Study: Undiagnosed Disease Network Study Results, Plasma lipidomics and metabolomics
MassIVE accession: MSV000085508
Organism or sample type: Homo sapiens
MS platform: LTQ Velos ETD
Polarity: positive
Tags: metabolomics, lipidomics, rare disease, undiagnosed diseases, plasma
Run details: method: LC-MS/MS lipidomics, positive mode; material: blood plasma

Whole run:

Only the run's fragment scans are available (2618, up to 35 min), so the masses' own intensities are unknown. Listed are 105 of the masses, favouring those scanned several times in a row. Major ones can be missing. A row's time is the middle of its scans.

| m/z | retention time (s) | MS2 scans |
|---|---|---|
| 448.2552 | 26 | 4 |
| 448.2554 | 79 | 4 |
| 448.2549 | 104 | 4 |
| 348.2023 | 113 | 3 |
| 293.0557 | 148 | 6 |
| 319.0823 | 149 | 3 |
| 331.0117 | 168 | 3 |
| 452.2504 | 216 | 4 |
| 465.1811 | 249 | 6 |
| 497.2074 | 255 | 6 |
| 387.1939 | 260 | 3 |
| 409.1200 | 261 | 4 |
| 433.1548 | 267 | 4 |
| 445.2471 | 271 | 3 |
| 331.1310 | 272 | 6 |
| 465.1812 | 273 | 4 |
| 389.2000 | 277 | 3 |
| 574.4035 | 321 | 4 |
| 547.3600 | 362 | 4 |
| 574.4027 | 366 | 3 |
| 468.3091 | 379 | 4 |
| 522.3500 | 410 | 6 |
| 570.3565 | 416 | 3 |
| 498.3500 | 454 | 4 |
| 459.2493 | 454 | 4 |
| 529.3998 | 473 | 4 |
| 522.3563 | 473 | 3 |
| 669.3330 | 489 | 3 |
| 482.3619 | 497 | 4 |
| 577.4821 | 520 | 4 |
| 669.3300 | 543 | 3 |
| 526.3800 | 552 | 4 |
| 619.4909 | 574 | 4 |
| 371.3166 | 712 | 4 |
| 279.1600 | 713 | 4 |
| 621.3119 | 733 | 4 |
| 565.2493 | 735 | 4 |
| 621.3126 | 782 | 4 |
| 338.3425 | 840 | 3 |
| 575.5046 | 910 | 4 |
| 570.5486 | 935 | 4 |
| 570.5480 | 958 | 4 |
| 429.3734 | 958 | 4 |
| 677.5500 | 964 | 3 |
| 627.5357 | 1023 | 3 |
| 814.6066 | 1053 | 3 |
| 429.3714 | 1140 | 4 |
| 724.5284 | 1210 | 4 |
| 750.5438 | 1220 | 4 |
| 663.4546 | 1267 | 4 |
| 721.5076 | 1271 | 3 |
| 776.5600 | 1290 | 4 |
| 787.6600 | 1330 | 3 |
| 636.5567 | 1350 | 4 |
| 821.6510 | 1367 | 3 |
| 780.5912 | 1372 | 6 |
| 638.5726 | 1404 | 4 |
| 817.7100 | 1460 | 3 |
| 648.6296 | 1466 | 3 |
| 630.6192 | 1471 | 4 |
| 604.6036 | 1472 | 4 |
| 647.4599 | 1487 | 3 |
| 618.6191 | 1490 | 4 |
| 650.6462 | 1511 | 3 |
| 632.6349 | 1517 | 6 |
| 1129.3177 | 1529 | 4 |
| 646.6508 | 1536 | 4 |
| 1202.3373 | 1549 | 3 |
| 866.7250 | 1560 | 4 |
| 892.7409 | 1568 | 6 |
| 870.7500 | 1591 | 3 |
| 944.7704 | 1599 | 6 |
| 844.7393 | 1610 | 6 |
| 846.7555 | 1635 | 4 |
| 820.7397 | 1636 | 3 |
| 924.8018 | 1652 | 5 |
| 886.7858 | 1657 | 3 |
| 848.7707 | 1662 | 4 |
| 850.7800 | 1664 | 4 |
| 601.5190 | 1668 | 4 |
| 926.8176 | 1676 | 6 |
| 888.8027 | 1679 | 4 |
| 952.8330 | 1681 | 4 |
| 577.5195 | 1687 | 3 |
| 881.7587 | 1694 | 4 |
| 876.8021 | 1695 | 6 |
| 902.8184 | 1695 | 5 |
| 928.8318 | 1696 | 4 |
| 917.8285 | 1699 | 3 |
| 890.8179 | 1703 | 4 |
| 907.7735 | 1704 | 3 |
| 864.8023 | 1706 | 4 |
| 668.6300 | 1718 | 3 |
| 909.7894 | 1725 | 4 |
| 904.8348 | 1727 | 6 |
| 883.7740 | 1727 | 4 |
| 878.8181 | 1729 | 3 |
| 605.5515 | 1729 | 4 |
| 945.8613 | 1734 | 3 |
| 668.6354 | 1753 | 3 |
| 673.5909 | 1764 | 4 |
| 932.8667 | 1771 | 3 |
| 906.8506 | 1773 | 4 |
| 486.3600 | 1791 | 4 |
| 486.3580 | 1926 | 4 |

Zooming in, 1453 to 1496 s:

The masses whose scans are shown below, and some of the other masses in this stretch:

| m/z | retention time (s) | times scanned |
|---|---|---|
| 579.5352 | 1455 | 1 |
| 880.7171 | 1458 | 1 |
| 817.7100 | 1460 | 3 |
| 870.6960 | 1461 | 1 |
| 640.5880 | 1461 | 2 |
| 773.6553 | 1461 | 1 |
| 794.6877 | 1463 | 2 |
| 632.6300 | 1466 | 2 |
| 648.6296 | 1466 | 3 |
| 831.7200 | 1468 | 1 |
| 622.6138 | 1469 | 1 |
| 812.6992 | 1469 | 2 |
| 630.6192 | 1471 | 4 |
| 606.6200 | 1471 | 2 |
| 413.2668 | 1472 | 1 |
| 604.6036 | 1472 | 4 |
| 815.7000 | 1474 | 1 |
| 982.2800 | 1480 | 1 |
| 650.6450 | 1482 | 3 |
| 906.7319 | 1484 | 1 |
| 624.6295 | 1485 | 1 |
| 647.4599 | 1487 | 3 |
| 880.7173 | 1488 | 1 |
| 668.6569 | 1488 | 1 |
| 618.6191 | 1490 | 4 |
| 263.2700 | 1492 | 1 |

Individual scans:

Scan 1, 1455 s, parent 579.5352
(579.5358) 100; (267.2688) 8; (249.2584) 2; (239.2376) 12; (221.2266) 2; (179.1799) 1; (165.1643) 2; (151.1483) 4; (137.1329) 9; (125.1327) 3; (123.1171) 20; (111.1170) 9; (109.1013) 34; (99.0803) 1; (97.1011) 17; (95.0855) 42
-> Best ion formula, uncertain: C37H71O4+.

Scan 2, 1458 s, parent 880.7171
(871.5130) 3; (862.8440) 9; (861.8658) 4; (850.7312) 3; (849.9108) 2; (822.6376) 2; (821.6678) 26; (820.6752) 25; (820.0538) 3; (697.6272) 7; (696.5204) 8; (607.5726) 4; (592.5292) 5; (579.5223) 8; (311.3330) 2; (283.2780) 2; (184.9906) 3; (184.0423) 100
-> Best ion formula, uncertain: C52H99NO7P+. This scan alone may not settle the call.

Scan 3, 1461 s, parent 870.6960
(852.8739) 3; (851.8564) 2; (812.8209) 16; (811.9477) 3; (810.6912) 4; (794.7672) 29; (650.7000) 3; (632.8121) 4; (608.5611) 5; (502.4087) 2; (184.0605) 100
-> Likely the lipid PC 42:2 (C50H97NO8P, [M]+).

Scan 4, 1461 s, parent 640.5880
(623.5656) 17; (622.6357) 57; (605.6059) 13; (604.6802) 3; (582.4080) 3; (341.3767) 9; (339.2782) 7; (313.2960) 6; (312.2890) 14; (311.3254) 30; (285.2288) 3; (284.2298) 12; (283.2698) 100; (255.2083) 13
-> Best ion formula, uncertain: C39H78NO5+. Some main peaks are unassigned, so the spectrum may be mixed.

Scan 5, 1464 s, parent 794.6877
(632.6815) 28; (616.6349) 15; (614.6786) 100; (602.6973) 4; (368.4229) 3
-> The ion is C48H92NO7+. This scan alone may not settle the call.

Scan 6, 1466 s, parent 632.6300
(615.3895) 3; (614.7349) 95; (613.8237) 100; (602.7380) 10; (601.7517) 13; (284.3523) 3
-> Reads as inorganic or metal-containing ion.

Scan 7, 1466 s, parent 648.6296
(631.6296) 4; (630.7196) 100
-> Best ion formula, uncertain: C42H82NO3+. Another ion of the same compound would help confirm this. Some main peaks are unassigned, so the spectrum may be mixed.

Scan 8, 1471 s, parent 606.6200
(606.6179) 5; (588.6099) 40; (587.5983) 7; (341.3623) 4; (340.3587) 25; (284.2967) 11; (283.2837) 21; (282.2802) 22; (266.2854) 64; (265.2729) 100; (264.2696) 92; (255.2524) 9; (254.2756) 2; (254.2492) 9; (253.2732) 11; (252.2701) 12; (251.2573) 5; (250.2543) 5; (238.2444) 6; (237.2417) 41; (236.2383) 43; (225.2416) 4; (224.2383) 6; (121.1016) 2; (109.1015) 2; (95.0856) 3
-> Best ion formula, uncertain: C40H80NO2+. This scan alone may not settle the call.
Ranked candidates for C40H79NO2 [M+H]+:
  N-[(E,2S,3R)-3-hydroxyoctadec-4-en-2-yl]docosanamide, CCCCCCCCCCCCCC=CC(O)C(C)NC(=O)CCCCCCCCCCCCCCCCCCCCC: 33%
  not listed: 67%

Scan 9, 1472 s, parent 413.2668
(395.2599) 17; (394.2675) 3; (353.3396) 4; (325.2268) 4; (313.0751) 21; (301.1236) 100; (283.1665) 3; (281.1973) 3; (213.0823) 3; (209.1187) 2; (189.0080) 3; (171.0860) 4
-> Best ion formula, uncertain: C24H38NaO4+. Another ion of the same compound would help confirm this.

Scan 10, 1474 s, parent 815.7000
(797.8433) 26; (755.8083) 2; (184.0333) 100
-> Best ion formula, uncertain: C47H96N2O6P+. Some main peaks are unassigned, so the spectrum may be mixed.

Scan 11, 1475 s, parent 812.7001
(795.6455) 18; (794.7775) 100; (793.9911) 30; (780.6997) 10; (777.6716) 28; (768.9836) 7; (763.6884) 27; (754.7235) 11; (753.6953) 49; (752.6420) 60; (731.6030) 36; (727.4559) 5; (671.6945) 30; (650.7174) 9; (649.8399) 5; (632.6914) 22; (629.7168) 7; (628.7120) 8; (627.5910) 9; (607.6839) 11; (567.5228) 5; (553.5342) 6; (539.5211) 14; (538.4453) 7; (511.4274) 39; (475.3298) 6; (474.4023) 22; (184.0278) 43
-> Best ion formula, uncertain: C48H94NO8+. This scan alone may not settle the call.

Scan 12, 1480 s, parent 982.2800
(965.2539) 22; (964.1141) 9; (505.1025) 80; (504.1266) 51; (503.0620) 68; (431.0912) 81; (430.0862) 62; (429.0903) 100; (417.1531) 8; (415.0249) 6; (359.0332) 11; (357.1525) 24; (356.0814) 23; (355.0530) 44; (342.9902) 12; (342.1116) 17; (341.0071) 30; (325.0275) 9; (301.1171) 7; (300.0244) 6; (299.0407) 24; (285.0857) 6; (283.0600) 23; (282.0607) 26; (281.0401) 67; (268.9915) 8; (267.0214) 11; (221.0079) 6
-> Best ion formula, uncertain: C43H52NO25+. This scan alone may not settle the call.

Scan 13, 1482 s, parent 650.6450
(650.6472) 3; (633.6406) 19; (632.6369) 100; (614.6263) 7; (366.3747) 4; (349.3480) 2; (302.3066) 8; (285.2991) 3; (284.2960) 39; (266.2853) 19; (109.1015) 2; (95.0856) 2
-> A weak lead: Cer 42:1;O2, C42H83NO3, [M+H]+.

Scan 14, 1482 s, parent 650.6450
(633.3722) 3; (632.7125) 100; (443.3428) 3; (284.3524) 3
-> The ion is C42H84NO3+. This scan alone may not settle the call. Some main peaks are unassigned, so the spectrum may be mixed.

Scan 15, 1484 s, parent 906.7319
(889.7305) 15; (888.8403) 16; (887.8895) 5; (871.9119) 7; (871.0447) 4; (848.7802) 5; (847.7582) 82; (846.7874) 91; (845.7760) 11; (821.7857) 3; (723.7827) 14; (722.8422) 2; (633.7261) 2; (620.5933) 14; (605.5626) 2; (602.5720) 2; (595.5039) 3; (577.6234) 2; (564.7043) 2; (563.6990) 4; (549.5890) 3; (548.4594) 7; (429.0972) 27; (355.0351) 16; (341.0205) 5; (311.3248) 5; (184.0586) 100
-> Best ion formula, uncertain: C54H101NO7P+. This scan alone may not settle the call.

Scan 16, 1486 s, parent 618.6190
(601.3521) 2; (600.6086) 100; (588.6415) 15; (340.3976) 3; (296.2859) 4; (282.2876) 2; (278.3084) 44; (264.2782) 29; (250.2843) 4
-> Best ion formula, uncertain: C41H80NO2+.

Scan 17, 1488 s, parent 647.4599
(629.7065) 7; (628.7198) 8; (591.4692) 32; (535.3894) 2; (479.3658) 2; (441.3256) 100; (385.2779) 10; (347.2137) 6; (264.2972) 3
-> The ion is C42H64O3P+. This scan alone may not settle the call.

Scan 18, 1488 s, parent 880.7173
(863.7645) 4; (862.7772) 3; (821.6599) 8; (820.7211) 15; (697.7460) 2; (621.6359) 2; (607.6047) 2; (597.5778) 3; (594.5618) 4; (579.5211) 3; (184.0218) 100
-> Best ion formula, uncertain: C52H99NO7P+. This scan alone may not settle the call. Some main peaks are unassigned, so the spectrum may be mixed.

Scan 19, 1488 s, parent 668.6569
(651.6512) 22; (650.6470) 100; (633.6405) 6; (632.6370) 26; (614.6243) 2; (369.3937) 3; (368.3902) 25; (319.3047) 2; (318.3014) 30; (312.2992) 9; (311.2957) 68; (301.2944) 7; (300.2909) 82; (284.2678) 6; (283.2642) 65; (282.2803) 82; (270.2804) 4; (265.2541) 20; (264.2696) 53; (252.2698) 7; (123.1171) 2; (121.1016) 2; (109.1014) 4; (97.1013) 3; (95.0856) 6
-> Likely the lipid Cer 42:0;O3 (C42H85NO4, [M+H]+).

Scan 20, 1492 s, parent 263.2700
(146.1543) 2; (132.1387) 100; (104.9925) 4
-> Best ion formula, uncertain: C14H35N2O2+.

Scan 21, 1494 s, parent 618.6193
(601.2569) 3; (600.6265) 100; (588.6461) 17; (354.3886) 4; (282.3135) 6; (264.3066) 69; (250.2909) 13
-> Reads as inorganic or metal-containing ion.

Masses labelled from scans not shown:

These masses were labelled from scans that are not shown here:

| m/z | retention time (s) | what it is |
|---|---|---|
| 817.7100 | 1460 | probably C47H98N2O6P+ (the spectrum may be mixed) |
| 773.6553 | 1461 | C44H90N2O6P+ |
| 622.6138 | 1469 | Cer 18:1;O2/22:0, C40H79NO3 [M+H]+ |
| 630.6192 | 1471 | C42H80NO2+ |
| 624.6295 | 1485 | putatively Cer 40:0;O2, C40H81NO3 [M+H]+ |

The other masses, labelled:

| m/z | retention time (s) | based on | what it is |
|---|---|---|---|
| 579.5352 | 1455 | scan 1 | tentatively C37H71O4+ |
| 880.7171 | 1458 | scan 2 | tentatively C52H99NO7P+ |
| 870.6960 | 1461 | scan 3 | likely PC 42:2, C50H97NO8P [M]+ |
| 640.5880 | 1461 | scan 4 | tentatively C39H78NO5+ (the spectrum may be mixed) |
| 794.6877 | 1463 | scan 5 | probably C48H92NO7+ |
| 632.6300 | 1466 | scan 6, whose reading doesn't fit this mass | unknown |
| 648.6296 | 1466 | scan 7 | tentatively C42H82NO3+ (the spectrum may be mixed) |
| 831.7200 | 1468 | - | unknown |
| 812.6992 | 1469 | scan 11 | tentatively C48H94NO8+ |
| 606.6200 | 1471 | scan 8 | tentatively C40H80NO2+ |
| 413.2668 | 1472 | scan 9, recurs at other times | tentatively C24H38NaO4+ (perhaps background, or a peak's tail) |
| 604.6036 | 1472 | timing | probably [M+H-H2O]+ of the molecule that gives 622.6138 (Cer 18:1;O2/22:0) |
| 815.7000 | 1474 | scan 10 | tentatively C47H96N2O6P+ (the spectrum may be mixed) |
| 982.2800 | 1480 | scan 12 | tentatively C43H52NO25+ |
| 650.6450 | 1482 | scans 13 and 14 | tentatively Cer 42:1;O2, C42H83NO3 [M+H]+ |
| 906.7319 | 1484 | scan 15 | tentatively C54H101NO7P+ |
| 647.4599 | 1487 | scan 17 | probably C42H64O3P+ |
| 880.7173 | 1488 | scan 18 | tentatively C52H99NO7P+ (the spectrum may be mixed) |
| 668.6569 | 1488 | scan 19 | likely Cer 42:0;O3, C42H85NO4 [M+H]+ |
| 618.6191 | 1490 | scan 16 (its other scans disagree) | tentatively C41H80NO2+ |
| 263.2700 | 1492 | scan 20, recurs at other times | tentatively C14H35N2O2+ (perhaps background, or a peak's tail) |

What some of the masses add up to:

- At 1469 s, 2 masses probably come from one molecule, Cer 18:1;O2/22:0 (C40H79NO3): 622.6138 [M+H]+ and 604.6036 [M+H-H2O]+.